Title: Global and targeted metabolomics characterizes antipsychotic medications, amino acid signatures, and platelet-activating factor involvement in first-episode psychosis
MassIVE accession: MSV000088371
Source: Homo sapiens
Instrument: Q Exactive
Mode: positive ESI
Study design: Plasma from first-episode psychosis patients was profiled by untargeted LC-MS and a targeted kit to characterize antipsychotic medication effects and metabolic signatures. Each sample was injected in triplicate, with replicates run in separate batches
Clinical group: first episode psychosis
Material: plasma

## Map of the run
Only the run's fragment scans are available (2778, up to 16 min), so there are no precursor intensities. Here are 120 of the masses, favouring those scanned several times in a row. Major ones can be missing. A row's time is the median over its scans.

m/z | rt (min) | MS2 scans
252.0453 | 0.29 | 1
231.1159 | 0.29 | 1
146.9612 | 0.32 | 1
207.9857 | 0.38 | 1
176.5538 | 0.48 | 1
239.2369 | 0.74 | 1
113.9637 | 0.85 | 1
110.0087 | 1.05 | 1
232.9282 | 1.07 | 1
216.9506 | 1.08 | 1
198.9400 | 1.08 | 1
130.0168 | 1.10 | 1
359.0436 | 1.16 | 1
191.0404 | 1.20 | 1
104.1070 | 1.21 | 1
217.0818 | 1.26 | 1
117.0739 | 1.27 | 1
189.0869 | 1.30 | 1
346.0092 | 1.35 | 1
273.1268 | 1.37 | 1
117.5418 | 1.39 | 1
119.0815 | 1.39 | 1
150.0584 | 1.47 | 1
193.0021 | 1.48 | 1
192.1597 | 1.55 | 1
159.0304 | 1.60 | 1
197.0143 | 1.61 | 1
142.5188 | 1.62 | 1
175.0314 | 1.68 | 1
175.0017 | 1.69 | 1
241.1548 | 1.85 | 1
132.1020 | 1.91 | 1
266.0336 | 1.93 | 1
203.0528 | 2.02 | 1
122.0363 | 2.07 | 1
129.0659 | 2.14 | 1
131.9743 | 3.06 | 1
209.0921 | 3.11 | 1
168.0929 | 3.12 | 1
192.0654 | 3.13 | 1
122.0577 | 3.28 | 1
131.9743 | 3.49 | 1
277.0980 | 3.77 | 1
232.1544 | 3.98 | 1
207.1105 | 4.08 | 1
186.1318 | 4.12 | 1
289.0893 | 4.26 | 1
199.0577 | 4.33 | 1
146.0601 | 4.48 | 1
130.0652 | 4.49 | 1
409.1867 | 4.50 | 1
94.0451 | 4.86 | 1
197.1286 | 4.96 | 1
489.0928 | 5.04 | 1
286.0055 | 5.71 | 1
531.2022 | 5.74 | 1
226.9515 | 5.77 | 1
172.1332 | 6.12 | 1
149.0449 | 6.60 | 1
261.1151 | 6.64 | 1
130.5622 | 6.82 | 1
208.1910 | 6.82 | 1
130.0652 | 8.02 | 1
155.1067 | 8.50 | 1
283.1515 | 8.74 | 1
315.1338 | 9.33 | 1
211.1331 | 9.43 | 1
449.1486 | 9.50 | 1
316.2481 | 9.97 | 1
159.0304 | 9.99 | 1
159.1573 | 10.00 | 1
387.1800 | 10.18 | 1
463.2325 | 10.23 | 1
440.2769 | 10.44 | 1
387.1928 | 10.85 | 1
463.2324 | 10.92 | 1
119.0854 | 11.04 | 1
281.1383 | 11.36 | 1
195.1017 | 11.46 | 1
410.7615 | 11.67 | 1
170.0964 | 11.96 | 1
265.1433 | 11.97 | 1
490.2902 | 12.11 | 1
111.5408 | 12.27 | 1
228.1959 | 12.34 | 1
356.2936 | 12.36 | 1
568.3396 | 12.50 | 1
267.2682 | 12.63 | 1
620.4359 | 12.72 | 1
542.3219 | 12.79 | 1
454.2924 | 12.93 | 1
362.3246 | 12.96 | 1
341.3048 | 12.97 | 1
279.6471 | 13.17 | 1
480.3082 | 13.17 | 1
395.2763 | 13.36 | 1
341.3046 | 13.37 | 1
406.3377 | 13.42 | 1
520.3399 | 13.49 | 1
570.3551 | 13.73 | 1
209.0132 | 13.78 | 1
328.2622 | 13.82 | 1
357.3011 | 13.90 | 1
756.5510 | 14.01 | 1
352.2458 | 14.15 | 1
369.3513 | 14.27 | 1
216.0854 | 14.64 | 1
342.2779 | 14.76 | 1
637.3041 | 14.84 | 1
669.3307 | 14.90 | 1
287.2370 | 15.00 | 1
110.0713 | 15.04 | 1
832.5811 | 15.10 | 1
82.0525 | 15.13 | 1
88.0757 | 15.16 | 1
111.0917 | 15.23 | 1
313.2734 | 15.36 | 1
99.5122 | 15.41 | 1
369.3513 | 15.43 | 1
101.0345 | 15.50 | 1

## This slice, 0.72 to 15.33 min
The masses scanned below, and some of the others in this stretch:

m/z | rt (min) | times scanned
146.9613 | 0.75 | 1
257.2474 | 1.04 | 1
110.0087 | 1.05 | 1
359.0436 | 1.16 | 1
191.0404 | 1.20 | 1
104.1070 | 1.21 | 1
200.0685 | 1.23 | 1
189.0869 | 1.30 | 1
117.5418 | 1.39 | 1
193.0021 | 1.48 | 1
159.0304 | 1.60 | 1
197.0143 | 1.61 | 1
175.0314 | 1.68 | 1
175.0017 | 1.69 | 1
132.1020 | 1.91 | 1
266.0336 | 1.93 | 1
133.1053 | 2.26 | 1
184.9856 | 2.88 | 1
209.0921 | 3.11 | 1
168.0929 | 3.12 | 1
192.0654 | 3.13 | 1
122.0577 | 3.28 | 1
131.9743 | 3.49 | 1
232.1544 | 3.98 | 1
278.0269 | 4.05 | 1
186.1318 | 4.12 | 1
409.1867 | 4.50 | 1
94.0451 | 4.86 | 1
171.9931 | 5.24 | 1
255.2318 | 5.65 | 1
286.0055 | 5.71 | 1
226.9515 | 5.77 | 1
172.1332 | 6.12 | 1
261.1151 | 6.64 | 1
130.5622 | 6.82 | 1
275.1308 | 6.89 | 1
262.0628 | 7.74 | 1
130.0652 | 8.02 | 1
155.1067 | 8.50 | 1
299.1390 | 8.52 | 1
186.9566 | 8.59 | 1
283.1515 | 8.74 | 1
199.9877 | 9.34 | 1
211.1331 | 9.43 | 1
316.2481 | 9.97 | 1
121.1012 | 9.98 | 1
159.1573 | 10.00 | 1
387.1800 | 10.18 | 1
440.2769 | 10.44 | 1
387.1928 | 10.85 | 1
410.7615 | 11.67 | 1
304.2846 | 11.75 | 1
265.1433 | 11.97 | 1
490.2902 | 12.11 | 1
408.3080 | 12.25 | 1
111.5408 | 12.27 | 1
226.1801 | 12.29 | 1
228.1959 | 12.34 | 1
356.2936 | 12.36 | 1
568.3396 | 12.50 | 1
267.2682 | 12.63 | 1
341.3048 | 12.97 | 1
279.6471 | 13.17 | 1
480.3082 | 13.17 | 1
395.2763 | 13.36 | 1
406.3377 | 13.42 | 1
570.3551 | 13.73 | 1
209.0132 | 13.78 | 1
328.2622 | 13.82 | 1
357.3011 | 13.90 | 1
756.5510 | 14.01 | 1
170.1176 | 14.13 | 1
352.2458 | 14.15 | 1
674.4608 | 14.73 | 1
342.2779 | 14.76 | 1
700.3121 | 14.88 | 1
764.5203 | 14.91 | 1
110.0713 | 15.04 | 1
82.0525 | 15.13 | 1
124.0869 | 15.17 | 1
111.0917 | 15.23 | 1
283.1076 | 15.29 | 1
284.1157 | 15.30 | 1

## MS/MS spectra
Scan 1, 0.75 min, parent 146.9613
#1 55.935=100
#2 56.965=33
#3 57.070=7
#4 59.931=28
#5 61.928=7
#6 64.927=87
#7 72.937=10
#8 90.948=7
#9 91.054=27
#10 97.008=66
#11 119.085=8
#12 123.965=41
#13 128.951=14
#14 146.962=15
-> Reads as inorganic or metal-containing ion.

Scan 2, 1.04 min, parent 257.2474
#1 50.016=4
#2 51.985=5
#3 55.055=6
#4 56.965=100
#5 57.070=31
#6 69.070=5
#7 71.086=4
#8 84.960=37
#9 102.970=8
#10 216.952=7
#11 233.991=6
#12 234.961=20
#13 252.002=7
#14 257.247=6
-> Ion formula probably C16H33O2+. Much of the strong signal is not assigned to this ion.

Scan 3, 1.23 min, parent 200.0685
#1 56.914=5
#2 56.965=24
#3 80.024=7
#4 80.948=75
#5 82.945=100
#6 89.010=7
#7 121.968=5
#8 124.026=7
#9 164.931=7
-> Composition C7H15KNO3+; not identified further. This ion alone may not settle the call. Much of the strong signal is not assigned to this ion.

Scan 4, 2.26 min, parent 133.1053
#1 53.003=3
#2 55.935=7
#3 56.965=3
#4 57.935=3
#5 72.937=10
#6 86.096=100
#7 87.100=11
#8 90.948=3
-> Tentatively Isoleucine, CCC(C)C(N)C(=O)O or a related isomer (C6H13NO2, [M+H]+). What was isolated is the M+1 isotope of that ion.

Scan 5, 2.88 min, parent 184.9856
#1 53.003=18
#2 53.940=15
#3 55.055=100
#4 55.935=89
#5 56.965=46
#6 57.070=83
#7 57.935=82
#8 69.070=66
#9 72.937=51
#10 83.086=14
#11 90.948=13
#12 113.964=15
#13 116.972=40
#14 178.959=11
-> Reads as inorganic or metal-containing ion.

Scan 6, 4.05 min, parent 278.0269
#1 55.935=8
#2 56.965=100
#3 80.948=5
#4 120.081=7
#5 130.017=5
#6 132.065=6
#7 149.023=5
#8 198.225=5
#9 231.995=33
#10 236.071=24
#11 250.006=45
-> No confident match or formula.

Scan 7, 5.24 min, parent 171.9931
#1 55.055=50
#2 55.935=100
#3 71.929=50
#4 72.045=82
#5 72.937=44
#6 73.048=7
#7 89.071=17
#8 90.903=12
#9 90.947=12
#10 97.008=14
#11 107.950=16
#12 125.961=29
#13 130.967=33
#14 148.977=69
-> Reads as inorganic or metal-containing ion.

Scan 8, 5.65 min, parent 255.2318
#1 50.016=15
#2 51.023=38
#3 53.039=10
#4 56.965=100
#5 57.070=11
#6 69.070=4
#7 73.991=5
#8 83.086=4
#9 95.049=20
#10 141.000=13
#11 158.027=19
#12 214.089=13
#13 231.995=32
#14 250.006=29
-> Ion formula probably C16H31O2+. This spectrum alone may not be enough to confirm it. Much of the strong signal is not assigned to this ion.

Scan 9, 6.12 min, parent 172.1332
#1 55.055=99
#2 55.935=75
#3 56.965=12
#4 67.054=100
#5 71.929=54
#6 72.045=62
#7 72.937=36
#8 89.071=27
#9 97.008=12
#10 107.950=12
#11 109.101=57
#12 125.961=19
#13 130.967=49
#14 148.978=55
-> Composition C9H18NO2+; not identified further. Much of the strong signal is not assigned to this ion.

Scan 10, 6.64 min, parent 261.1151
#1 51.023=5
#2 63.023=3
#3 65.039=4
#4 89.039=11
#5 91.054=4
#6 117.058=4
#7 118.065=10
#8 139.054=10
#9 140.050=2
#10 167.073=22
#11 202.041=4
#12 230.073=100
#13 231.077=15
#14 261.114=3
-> Likely 3-(4-chlorophenyl)-N-methyl-3-pyridin-2-ylpropan-1-amine, CNCCC(c1ccc(Cl)cc1)c1ccccn1 (C15H17ClN2, [M+H]+). Likely class: Benzene and substituted derivatives.
Fragment ions: 51.023 C4H3+; 65.039 C5H5+ loss of C10H13ClN2; 89.039 C7H5+ loss of C8H13ClN2; 118.065 C8H8N+ loss of C7H10ClN; 139.054 C11H7+ loss of C4H11ClN2; 167.073 C12H9N+•; 202.041 C12H9ClN+ (piece *C(c1ccc(Cl)cc1)c1ccccn1); 230.073 C14H13ClN+ loss of CH5N; 261.114 C15H18ClN2+ (precursor)
Structure candidates for C15H17ClN2 [M+H]+, most likely first: 3-(4-chlorophenyl)-N-methyl-3-pyridin-2-ylpropan-1-amine, CNCCC(c1ccc(Cl)cc1)c1ccccn1 (0.71); none of these (0.29)

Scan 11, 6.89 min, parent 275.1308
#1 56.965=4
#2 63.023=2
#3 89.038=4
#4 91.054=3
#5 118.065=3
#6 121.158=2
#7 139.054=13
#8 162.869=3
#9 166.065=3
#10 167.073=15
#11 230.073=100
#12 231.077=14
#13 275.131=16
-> Likely chlorpheniramine, CN(C)CCC(c1ccc(Cl)cc1)c1ccccn1 (C16H19ClN2, [M+H]+). Likely class: Pyridines and derivatives.
Fragment ions: 139.054 C11H7+ loss of C5H13ClN2; 167.073 C12H9N+•; 230.073 C14H13ClN+ loss of C2H7N; 275.131 C16H20ClN2+ (precursor)
Structure candidates for C16H19ClN2 [M+H]+, most likely first: chlorpheniramine, CN(C)CCC(c1ccc(Cl)cc1)c1ccccn1 (0.87); none of these (0.13)

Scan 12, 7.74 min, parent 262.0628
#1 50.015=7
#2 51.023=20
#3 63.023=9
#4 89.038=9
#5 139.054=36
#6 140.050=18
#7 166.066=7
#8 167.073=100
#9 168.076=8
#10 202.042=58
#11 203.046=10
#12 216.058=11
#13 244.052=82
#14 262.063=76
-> Likely 3-(4-chlorophenyl)-3-pyridin-2-ylpropanoic acid, O=C(O)CC(c1ccc(Cl)cc1)c1ccccn1 (C14H12ClNO2, [M+H]+). Likely class: Phenylpropanoic acids.
Fragment ions: 51.023 C4H3+; 63.023 C5H3+ loss of C9H10ClNO2; 89.038 C7H5+ loss of C7H8ClNO2; 139.054 C11H7+ loss of C3H6ClNO2; 140.050 C10H6N+ loss of C4H7ClO2; 166.066 C12H8N+ loss of C2H5ClO2; 167.073 C12H9N+•; 202.042 C12H9ClN+ (piece *C(c1ccc(Cl)cc1)c1ccccn1); 216.058 C13H11ClN+ loss of CH2O2; 244.052 C14H11ClNO+ loss of H2O; 262.063 C14H13ClNO2+ (precursor)
Structure candidates for C14H12ClNO2 [M+H]+, most likely first: 3-(4-chlorophenyl)-3-pyridin-2-ylpropanoic acid, O=C(O)CC(c1ccc(Cl)cc1)c1ccccn1 (0.74); none of these (0.26)

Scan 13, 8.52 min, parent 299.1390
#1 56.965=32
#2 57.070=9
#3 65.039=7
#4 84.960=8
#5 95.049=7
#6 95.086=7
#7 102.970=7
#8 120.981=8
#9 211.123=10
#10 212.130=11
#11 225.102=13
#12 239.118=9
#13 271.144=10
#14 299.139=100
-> Losses from the precursor: CO to 271.144, C2H4O2 to 239.118. Low-mass fragments fit 95.086 C7H11+, 95.049 C6H7O+, 65.039 C5H5+, 57.070 C4H9+.

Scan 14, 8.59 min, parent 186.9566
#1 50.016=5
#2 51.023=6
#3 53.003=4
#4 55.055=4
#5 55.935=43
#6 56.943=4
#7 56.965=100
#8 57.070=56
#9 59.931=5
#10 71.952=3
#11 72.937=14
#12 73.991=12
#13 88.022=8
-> Reads as inorganic or metal-containing ion.

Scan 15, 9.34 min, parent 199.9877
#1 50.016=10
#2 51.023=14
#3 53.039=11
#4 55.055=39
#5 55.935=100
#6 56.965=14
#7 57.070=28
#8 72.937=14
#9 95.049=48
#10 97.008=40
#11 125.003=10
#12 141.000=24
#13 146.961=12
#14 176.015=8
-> Likely iron adduct ion: FeC5H8N2O3+.

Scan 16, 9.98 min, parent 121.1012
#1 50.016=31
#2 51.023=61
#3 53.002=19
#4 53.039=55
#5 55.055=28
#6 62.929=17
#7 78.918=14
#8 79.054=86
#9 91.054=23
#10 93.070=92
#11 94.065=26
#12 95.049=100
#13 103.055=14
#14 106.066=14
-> Composition C9H13+; not identified further.
Fragment ions: 50.016 C4H2+•; 51.023 C4H3+ loss of C5H10; 53.039 C4H5+ loss of C5H8; 55.055 C4H7+ loss of C5H6; 79.054 C6H7+ loss of C3H6; 91.054 C7H7+ loss of C2H6; 93.070 C7H9+ loss of C2H4
Structure candidates for C9H14O [M+H-H2O]+, most likely first: 5-prop-1-en-2-ylcyclohex-2-en-1-ol, C=C(C)C1CC=CC(O)C1 (0.08); cyclonona-2,6-dien-1-ol, OC1C=CCCC=CCC1 (0.05); 2,6-dimethylhept-5-en-3-yn-2-ol, CC(C)=CC#CC(C)(C)O (0.05); 2-methylocta-3,5,7-trien-2-ol, C=CC=CC=CC(C)(C)O (0.05); nona-3,5,7-trien-2-ol, CC=CC=CC=CC(C)O (0.05); none of these (0.72)

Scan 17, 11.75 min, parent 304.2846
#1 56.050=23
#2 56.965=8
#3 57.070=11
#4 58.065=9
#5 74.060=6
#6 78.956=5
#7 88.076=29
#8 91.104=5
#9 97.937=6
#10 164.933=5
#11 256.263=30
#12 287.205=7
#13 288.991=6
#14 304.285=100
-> Ion formula probably C17H38NO3+.
Fragment ions: 56.050 C3H6N+; 57.070 C4H9+; 58.065 C3H8N+; 74.060 C3H8NO+; 88.076 C4H10NO+; 256.263 C16H34NO+ loss of CH4O2; 304.285 C17H38NO3+ (precursor)

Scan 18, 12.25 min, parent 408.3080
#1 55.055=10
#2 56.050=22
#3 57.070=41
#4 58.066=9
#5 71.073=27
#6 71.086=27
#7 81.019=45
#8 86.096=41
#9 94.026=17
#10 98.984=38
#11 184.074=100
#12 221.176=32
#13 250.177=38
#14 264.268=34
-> Low-mass fragments fit 86.096 C5H12N+, 71.086 C5H11+, 58.066 C3H8N+, 57.070 C4H9+, 56.050 C3H6N+, 55.055 C4H7+.

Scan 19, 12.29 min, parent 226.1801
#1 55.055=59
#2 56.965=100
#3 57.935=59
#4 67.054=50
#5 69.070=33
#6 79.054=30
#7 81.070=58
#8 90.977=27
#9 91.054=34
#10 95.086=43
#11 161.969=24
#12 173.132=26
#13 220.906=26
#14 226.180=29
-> Composition C13H24NO2+; not identified further.
Fragment ions: 55.055 C4H7+ loss of C9H17NO2; 67.054 C5H7+ loss of C8H17NO2; 69.070 C5H9+ loss of C8H15NO2; 79.054 C6H7+ loss of C7H17NO2; 81.070 C6H9+ loss of C7H15NO2; 91.054 C7H7+; 95.086 C7H11+ loss of C6H13NO2; 173.132 C13H17+ loss of 2 H2O + NH3; 226.180 C13H24NO2+ (precursor)

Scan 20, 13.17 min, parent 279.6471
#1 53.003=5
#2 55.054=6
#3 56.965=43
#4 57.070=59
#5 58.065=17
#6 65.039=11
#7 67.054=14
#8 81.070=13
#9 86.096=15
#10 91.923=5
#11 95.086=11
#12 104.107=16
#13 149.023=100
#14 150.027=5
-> Low-mass fragments fit 67.054 C5H7+, 65.039 C5H5+, 58.065 C3H8N+, 57.070 C4H9+, 55.054 C4H7+.

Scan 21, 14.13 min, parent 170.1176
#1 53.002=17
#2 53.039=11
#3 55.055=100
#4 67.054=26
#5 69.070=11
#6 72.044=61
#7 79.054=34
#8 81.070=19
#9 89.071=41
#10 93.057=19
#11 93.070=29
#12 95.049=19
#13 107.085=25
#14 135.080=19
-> C9H16NO2+; most likely C9H15NO2 as [M+H]+. No structure assigned.
Fragment ions: 53.002 C3HO+ loss of C6H15NO; 53.039 C4H5+ loss of C5H11NO2; 55.055 C4H7+ loss of C5H9NO2; 67.054 C5H7+ loss of C4H9NO2; 69.070 C5H9+ loss of C4H7NO2; 72.044 C3H6NO+ loss of C6H10O; 79.054 C6H7+ loss of C3H9NO2; 81.070 C6H9+ loss of C3H7NO2; 93.057 C6H7N+•; 93.070 C7H9+ loss of C2H7NO2; 95.049 C6H7O+ loss of C3H9NO; 107.085 C8H11+ loss of CH5NO2; 135.080 C9H11O+ loss of H2O + NH3

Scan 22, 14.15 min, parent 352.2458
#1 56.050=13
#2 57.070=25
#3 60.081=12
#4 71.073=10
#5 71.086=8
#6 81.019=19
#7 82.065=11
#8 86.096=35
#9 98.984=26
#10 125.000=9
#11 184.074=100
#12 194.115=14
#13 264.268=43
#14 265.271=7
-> Low-mass fragments fit 86.096 C5H12N+, 82.065 C5H8N+, 71.086 C5H11+, 60.081 C3H10N+, 57.070 C4H9+, 56.050 C3H6N+.

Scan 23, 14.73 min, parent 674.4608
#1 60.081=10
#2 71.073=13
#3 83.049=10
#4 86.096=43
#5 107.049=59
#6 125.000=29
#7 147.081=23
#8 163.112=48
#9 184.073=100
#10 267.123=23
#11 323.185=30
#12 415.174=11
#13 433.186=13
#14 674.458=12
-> Low-mass fragments fit 107.049 C7H7O+, 86.096 C5H12N+, 83.049 C5H7O+, 60.081 C3H10N+.

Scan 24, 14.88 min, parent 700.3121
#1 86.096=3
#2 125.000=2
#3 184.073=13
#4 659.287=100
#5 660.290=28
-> Ranked ion formulas (unconfirmed): C40H46NO10+, score 0.30.

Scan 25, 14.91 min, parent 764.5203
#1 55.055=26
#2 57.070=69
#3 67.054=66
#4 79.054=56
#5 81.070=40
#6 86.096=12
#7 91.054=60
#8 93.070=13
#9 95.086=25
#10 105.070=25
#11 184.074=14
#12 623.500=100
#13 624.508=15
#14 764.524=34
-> Composition C43H75NO8P+; not identified further. Likely class: Glycerophospholipids.
Fragment ions: 55.055 C4H7+; 57.070 C4H9+; 67.054 C5H7+; 79.054 C6H7+; 81.070 C6H9+; 86.096 C5H12N+; 91.054 C7H7+; 93.070 C7H9+; 95.086 C7H11+; 105.070 C8H9+; 184.074 C5H15NO4P+; 764.524 C43H75NO8P+ (precursor)

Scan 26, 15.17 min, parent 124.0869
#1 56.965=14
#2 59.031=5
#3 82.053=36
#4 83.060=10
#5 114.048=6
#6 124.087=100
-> C6H10N3+; most likely C6H9N3 as [M+H]+. No structure assigned.
Fragment ions: 83.060 C4H7N2+ loss of C2H3N; 124.087 C6H10N3+ (precursor)
Structure candidates, most likely first: 3,3'-Iminobispropanenitrile, N#CCCNCCC#N as [M+H]+ (0.27); 1-(aziridin-2-yl)-3-methylimidazol-3-ium, C[n+]1ccn(C2CN2)c1 as [M]+ (0.05); 1-methyl-4-prop-2-enyl-1,2,4-triazol-4-ium, C=CC[n+]1cnn(C)c1 as [M]+ (0.04); none of these (0.64)

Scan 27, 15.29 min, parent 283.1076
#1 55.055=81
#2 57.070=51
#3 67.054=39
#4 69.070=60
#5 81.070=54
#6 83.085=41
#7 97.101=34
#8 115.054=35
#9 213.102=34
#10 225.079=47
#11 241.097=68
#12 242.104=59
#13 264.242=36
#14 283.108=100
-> Ion formula probably C16H15N2O3+. This spectrum alone may not be enough to confirm it.
Fragment ions: 55.055 C4H7+; 57.070 C4H9+; 67.054 C5H7+; 69.070 C5H9+; 81.070 C6H9+; 115.054 C9H7+ loss of C7H8N2O3; 213.102 C13H13N2O+ loss of C3H2O2; 225.079 C14H11NO2+•; 241.097 C14H13N2O2+ loss of C2H2O; 242.104 C14H14N2O2+•; 283.108 C16H15N2O3+ (precursor)

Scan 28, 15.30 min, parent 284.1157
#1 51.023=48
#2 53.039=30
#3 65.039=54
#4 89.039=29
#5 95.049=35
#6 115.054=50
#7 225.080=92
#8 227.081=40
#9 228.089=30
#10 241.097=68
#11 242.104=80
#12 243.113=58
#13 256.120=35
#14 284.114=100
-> Losses from the precursor: CO to 256.120, C2H2O to 242.104. Ranked ion formulas (unconfirmed): C13H19ClN3O2+, score 0.68; C12H19N3O3P+, score 0.10. If right, neutral C13H18ClN3O2, [M+H]+. Under C13H19ClN3O2+: assigned ions: 256.120 C12H19ClN3O+, 242.104 C11H17ClN3O+, 228.089 C10H15ClN3O+, 225.080 C11H14ClN2O+, 115.054 C9H7+, 95.049 C6H7O+, 89.039 C7H5+, 65.039 C5H5+, 53.039 C4H5+, 51.023 C4H3+.

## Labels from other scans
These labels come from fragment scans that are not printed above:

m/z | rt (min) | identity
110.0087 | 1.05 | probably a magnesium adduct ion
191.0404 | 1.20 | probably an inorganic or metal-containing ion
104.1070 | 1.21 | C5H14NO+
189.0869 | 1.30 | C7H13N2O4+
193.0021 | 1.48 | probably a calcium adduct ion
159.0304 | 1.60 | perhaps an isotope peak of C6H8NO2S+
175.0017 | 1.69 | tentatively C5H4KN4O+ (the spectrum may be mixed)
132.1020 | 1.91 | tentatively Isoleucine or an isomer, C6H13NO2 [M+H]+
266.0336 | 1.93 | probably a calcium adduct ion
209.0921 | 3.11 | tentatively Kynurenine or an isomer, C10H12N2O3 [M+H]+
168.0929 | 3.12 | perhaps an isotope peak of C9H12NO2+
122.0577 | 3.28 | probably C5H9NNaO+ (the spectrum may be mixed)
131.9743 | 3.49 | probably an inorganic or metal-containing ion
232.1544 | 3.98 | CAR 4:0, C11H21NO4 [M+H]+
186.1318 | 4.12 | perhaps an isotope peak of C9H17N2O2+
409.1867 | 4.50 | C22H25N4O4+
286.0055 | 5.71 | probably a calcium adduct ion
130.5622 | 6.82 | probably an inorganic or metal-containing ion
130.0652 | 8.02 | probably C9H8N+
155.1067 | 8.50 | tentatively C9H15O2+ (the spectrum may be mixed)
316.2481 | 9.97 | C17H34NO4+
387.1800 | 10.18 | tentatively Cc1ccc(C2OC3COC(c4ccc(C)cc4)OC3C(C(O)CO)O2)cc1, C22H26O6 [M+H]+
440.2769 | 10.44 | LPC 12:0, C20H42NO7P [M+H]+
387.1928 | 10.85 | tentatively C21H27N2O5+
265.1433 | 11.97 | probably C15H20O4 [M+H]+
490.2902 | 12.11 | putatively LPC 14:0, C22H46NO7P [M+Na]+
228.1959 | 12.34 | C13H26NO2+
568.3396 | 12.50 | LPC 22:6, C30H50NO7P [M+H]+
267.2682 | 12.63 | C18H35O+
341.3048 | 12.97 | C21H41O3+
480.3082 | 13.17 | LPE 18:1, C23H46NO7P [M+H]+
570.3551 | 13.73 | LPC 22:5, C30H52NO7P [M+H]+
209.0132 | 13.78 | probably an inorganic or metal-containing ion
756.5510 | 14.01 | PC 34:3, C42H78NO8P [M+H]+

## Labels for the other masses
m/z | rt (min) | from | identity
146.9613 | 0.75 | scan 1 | probably an inorganic or metal-containing ion
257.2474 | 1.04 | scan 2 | tentatively C16H33O2+ (the spectrum may be mixed)
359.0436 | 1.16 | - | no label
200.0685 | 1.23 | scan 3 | probably C7H15KNO3+ (the spectrum may be mixed)
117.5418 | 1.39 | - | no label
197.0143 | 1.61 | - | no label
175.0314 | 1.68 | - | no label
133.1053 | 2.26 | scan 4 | perhaps an isotope peak of C6H14NO2+
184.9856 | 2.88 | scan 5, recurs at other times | probably an inorganic or metal-containing ion (perhaps background, or a peak's tail)
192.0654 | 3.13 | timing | probably [M+H-NH3]+ of the molecule that gives 209.0921 (tentatively Kynurenine or an isomer)
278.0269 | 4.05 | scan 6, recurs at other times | no label (perhaps background, or a peak's tail)
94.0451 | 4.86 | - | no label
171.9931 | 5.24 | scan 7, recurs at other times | probably an inorganic or metal-containing ion (perhaps background, or a peak's tail)
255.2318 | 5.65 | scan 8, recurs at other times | tentatively C16H31O2+ (the spectrum may be mixed) (perhaps background, or a peak's tail)
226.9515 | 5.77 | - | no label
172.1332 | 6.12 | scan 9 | probably C9H18NO2+ (the spectrum may be mixed)
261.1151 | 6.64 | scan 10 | likely 3-(4-chlorophenyl)-N-methyl-3-pyridin-2-ylpropan-1-amine, C15H17ClN2 [M+H]+
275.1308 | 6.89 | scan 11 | likely chlorpheniramine, C16H19ClN2 [M+H]+
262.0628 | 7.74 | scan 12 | likely 3-(4-chlorophenyl)-3-pyridin-2-ylpropanoic acid, C14H12ClNO2 [M+H]+
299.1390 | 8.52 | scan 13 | no label
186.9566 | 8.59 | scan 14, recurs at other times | probably an inorganic or metal-containing ion (perhaps background, or a peak's tail)
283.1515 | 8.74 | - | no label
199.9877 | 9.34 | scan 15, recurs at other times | probably an iron adduct ion (perhaps background, or a peak's tail)
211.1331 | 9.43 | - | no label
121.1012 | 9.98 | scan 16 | C9H13+
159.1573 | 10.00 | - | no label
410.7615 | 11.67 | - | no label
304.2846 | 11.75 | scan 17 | tentatively C17H38NO3+
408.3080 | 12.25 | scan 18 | no label
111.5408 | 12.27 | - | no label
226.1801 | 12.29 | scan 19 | C13H24NO2+
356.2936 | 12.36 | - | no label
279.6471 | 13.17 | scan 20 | no label
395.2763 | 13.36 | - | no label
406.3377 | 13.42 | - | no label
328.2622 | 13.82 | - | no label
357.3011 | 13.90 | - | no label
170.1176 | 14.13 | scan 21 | probably C9H15NO2 [M+H]+
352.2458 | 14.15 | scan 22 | no label
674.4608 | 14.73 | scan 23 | no label
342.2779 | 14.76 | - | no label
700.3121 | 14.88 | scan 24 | no label
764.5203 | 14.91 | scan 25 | C43H75NO8P+
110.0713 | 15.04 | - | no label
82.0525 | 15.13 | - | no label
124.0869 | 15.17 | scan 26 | probably C6H9N3 [M+H]+
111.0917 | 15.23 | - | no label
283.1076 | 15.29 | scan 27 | tentatively C16H15N2O3+
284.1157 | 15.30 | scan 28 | no label

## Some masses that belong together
- At 3.11 min, 2 masses probably come from one molecule, tentatively Kynurenine or an isomer (C10H12N2O3): 209.0921 [M+H]+ and 192.0654 [M+H-NH3]+.